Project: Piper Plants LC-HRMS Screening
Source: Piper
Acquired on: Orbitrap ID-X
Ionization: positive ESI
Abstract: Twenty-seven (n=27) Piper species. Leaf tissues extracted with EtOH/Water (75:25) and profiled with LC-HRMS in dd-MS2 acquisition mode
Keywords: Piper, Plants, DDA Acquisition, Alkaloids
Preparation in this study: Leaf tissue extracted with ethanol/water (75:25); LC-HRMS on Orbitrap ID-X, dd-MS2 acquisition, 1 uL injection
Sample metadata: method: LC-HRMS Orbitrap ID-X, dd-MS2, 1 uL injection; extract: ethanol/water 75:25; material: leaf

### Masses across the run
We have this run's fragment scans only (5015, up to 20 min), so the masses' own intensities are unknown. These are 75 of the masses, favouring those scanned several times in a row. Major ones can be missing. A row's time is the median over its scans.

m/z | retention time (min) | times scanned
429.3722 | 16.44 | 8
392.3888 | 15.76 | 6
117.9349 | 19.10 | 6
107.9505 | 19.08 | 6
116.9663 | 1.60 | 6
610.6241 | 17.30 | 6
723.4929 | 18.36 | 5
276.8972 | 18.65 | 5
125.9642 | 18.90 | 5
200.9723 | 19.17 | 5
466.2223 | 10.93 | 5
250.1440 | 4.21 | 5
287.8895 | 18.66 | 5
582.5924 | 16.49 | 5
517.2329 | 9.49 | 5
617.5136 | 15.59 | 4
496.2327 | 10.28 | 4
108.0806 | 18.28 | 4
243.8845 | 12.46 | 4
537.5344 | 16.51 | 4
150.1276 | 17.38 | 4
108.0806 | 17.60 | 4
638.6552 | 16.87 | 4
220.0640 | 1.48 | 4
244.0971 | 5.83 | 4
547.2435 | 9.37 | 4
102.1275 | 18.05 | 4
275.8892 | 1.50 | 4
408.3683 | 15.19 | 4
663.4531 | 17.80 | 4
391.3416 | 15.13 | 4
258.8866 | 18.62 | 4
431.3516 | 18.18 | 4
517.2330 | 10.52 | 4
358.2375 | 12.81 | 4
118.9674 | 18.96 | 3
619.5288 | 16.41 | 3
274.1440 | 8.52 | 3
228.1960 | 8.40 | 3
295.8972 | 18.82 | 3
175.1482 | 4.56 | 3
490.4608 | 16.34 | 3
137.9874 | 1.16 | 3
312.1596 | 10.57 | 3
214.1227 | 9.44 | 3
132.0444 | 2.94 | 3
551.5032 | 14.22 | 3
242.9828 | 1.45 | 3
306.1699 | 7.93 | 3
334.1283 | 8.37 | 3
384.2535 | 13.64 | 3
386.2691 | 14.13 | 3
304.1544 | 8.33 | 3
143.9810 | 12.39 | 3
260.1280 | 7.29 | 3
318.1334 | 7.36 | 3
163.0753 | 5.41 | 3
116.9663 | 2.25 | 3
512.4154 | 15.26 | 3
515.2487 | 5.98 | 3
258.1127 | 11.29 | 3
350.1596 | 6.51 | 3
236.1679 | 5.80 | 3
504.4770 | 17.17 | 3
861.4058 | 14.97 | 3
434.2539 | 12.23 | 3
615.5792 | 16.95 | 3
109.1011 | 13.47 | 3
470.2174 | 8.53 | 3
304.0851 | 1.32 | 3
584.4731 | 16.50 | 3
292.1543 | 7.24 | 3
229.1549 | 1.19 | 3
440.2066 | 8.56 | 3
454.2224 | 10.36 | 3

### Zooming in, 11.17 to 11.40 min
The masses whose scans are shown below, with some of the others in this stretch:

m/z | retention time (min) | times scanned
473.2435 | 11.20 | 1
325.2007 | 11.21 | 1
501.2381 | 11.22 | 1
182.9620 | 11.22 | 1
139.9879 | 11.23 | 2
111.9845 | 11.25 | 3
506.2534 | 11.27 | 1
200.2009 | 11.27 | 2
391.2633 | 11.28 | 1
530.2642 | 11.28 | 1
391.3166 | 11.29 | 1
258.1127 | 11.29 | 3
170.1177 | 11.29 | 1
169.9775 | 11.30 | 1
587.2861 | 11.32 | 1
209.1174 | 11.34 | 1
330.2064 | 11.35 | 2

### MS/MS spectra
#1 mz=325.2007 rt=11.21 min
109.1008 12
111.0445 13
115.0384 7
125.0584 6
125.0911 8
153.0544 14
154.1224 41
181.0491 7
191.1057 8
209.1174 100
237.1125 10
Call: C18H29O5+; most likely C18H28O5 as [M+H]+. No structure assigned. Confidence 0.76.
Peak formulas, by exact mass: 237.1125 C13H17O4+ loss of C5H12O; 209.1174 C12H17O3+; 191.1057 C12H15O2+; 181.0491 C9H9O4+; 153.0544 C8H9O3+; 115.0384 C5H7O3+; 111.0445 C6H7O2+; 109.1008 C8H13+

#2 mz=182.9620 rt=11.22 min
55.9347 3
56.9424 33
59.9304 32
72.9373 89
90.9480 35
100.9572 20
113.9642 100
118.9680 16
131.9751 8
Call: Reads as inorganic or metal-containing ion. Confidence 0.80.

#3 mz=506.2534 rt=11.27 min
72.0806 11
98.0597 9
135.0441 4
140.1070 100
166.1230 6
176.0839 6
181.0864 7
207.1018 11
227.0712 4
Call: By mass alone: 166.1230 C10H16NO+, 140.1070 C8H14NO+, 98.0597 C5H8NO+, 72.0806 C4H10N+.

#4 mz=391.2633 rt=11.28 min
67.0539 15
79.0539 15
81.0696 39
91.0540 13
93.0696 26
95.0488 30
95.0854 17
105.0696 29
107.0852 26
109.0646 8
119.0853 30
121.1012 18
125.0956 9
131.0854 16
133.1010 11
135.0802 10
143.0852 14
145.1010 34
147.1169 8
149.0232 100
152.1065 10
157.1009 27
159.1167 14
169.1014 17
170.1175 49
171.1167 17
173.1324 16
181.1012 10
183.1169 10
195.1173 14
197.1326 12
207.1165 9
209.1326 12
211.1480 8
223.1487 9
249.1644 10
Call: Candidate ion formulas, none certain: C19H39N2O4S+ 0.25. By mass alone: 173.1324 C13H17+, 171.1167 C13H15+, 170.1175 C9H16NO2+, 169.1014 C13H13+, 159.1167 C12H15+, 157.1009 C12H13+, 152.1065 C9H14NO+, 147.1169 C11H15+, 145.1010 C11H13+, 143.0852 C11H11+, 135.0802 C9H11O+, 133.1010 C10H13+, 131.0854 C10H11+, 125.0956 C8H13O+, 121.1012 C9H13+, 119.0853 C9H11+, 109.0646 C7H9O+, 107.0852 C8H11+, 105.0696 C8H9+, 95.0854 C7H11+, 95.0488 C6H7O+, 93.0696 C7H9+, 91.0540 C7H7+, 81.0696 C6H9+, 79.0539 C6H7+, 67.0539 C5H7+.

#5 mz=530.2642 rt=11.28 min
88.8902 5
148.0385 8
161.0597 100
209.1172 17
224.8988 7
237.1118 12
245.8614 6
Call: Tentative composition C31H36N3O5+. Confidence 0.58.
Peak formulas, by exact mass: 237.1118 C13H17O4+; 209.1172 C12H17O3+; 161.0597 C10H9O2+; 148.0385 C8H6NO2+
Ranked candidates for C31H35N3O5 [M+H]+: CCCCCOc1ccc(C2C(=C(O)c3ccc4c(c3)CC(C)O4)C(=O)C(=O)N2CCCn2ccnc2)cc1 (0.12); none of these (0.88)

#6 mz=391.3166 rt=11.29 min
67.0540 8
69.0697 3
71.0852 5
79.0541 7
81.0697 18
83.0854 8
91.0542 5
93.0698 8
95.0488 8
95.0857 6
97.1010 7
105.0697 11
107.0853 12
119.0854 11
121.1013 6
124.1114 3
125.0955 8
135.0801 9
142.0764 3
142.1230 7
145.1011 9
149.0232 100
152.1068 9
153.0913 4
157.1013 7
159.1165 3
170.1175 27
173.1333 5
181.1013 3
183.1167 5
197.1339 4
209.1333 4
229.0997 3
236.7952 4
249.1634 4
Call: By mass alone: 170.1175 C9H16NO2+, 157.1013 C12H13+, 152.1068 C9H14NO+, 145.1011 C11H13+, 135.0801 C9H11O+, 125.0955 C8H13O+, 121.1013 C9H13+, 119.0854 C9H11+, 107.0853 C8H11+, 105.0697 C8H9+, 97.1010 C7H13+, 95.0857 C7H11+, 95.0488 C6H7O+, 93.0698 C7H9+, 91.0542 C7H7+, 83.0854 C6H11+, 81.0697 C6H9+, 79.0541 C6H7+, 67.0540 C5H7+.

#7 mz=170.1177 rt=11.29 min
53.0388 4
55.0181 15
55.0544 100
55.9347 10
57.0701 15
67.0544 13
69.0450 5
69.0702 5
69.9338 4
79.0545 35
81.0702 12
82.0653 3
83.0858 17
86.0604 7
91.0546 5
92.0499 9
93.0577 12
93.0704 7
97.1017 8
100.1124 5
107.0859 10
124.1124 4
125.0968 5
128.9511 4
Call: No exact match. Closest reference: Azelaic acid, O=C(O)CCCCCCCC(=O)O ([M+H-H2O]+ 171.1016), shifted by -0.9840 (+HN -O). That gives C9H16NO2+. The formula is firmer than the structure.
Peak formulas, by exact mass: 125.0968 C8H13O+ loss of CH3NO; 124.1124 C8H14N+ loss of CH2O2; 107.0859 C8H11+ loss of CH5NO2; 100.1124 C6H14N+ loss of C3H2O2; 97.1017 C7H13+ loss of C2H3NO2; 93.0704 C7H9+ loss of C2H7NO2; 91.0546 C7H7+; 86.0604 C4H8NO+ loss of C5H8O; 83.0858 C6H11+ loss of C3H5NO2; 82.0653 C5H8N+ loss of C4H8O2; 81.0702 C6H9+ loss of C3H7NO2; 79.0545 C6H7+ loss of C3H9NO2; 69.0702 C5H9+; 67.0544 C5H7+; 55.0544 C4H7+; 55.0181 C3H3O+; 53.0388 C4H5+

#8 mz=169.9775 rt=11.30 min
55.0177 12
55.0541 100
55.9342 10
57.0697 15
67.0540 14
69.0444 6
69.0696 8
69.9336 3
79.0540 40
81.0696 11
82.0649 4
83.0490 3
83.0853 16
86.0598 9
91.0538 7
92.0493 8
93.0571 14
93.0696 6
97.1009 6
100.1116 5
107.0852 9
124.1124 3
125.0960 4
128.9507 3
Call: No annotation.

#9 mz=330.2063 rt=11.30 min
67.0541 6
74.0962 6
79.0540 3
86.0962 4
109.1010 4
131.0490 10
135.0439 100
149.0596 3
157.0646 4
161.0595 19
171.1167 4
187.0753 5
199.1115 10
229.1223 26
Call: Ion formula C20H28NO3+; adduct and structure open. Confidence 1.00. Class: Benzodioxoles.
Peak formulas, by exact mass: 229.1223 C15H17O2+; 199.1115 C14H15O+; 187.0753 C12H11O2+; 161.0595 C10H9O2+; 135.0439 C8H7O2+; 131.0490 C9H7O+; 109.1010 C8H13+; 74.0962 C4H12N+; 67.0541 C5H7+

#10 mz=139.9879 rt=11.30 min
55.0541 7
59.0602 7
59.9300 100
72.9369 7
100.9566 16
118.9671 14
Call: Reads as inorganic or metal-containing ion. Confidence 0.80.

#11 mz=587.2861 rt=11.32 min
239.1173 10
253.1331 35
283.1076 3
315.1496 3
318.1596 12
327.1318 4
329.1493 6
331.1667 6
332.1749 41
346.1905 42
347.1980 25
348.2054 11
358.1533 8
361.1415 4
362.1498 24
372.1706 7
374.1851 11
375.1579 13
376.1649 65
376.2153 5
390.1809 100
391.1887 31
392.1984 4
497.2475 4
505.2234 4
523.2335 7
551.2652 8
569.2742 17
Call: C33H39N4O6+; most likely C33H38N4O6 as [M+H]+. No structure assigned. Confidence 0.98. Class: Tetrapyrroles and derivatives.
Peak formulas, by exact mass: 569.2742 C33H37N4O5+ loss of H2O; 551.2652 C33H35N4O4+ loss of 2 H2O; 523.2335 C31H31N4O4+; 505.2234 C31H29N4O3+; 391.1887 C25H27O4+; 390.1809 C23H24N3O3+; 376.1649 C22H22N3O3+; 375.1579 C24H23O4+; 374.1851 C23H24N3O2+; 372.1706 C23H22N3O2+; 362.1498 C21H20N3O3+; 358.1533 C22H20N3O2+; 348.2054 C22H26N3O+; 347.1980 C22H25N3O+•; 346.1905 C22H24N3O+; 332.1749 C21H22N3O+; 329.1493 C18H21N2O4+; 318.1596 C20H20N3O+; 253.1331 C16H17N2O+; 239.1173 C15H15N2O+

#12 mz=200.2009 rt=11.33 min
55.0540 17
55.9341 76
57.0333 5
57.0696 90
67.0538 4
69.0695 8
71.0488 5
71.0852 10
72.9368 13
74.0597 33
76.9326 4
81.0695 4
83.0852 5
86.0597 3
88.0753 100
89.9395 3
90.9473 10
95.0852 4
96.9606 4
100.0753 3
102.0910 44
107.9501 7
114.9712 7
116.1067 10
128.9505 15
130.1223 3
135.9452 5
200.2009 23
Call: Tentatively Dodecanamide, CCCCCCCCCCCC(N)=O or a related isomer (C12H25NO, [M+H]+). Confidence 0.51. Class: Fatty Acyls.
Peak formulas, by exact mass: 200.2009 C12H26NO+ (precursor); 116.1067 C6H14NO+ loss of C6H12; 102.0910 C5H12NO+ loss of C7H14; 88.0753 C4H10NO+; 83.0852 C6H11+; 81.0695 C6H9+; 74.0597 C3H8NO+; 71.0852 C5H11+; 71.0488 C4H7O+; 69.0695 C5H9+; 67.0538 C5H7+; 57.0696 C4H9+; 57.0333 C3H5O+; 55.0540 C4H7+
Ranked candidates for C12H25NO [M+H]+: Dodecanamide, CCCCCCCCCCCC(N)=O (0.42); none of these (0.58)

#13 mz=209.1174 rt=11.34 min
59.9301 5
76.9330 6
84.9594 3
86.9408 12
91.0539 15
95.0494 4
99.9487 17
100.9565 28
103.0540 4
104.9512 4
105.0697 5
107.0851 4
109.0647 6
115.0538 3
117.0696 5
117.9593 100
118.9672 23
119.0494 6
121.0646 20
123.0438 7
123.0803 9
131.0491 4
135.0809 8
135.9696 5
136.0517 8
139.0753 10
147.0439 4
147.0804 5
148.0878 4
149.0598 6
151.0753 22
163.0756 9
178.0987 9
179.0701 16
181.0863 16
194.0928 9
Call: Ion formula C12H17O3+; adduct and structure open. Some main peaks are unassigned, so the spectrum may be mixed.

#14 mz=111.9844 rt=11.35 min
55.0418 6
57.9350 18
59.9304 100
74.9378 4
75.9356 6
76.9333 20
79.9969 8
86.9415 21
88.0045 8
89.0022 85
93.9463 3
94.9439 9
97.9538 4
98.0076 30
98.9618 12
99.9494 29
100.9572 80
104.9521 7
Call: Reads as inorganic or metal-containing ion. Confidence 0.80.

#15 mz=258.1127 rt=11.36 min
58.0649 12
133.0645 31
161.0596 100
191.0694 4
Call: Tentatively COc1ccc(C=CC(=O)N2CCC=CC2=O)cc1 or a related isomer (C15H15NO3, [M+H]+). Confidence 0.52. Class: Cinnamic acids and derivatives.
Peak formulas, by exact mass: 191.0694 C11H11O3+ loss of C4H5N; 161.0596 C10H9O2+ loss of C5H7NO; 133.0645 C9H9O+; 58.0649 C3H8N+
Ranked candidates for C15H15NO3 [M+H]+: COc1ccc(C=CC(=O)N2CCC=CC2=O)cc1 (0.34); none of these (0.66)

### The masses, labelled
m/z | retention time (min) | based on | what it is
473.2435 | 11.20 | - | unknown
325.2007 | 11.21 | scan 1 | probably C18H28O5 [M+H]+
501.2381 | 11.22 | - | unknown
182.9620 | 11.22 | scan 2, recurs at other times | probably an inorganic or metal-containing ion (perhaps background, or a peak's tail)
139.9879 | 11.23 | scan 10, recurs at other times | probably an inorganic or metal-containing ion (perhaps background, or a peak's tail)
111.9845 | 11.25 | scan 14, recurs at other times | probably an inorganic or metal-containing ion (perhaps background, or a peak's tail)
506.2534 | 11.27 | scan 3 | unknown
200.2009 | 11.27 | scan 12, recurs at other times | tentatively Dodecanamide or an isomer, C12H25NO [M+H]+, usually a lab contaminant (perhaps background, or a peak's tail)
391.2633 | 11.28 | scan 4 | unknown
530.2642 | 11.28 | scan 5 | tentatively C31H36N3O5+
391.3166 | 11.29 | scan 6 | unknown
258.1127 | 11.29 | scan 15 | tentatively COc1ccc(C=CC(=O)N2CCC=CC2=O)cc1 or an isomer, C15H15NO3 [M+H]+
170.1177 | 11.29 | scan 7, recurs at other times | C9H16NO2+ (perhaps background, or a peak's tail)
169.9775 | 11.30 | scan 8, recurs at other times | unknown (perhaps background, or a peak's tail)
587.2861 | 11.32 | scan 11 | probably C33H38N4O6 [M+H]+
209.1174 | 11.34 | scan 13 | probably C12H17O3+ (the spectrum may be mixed)
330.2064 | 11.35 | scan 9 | C20H28NO3+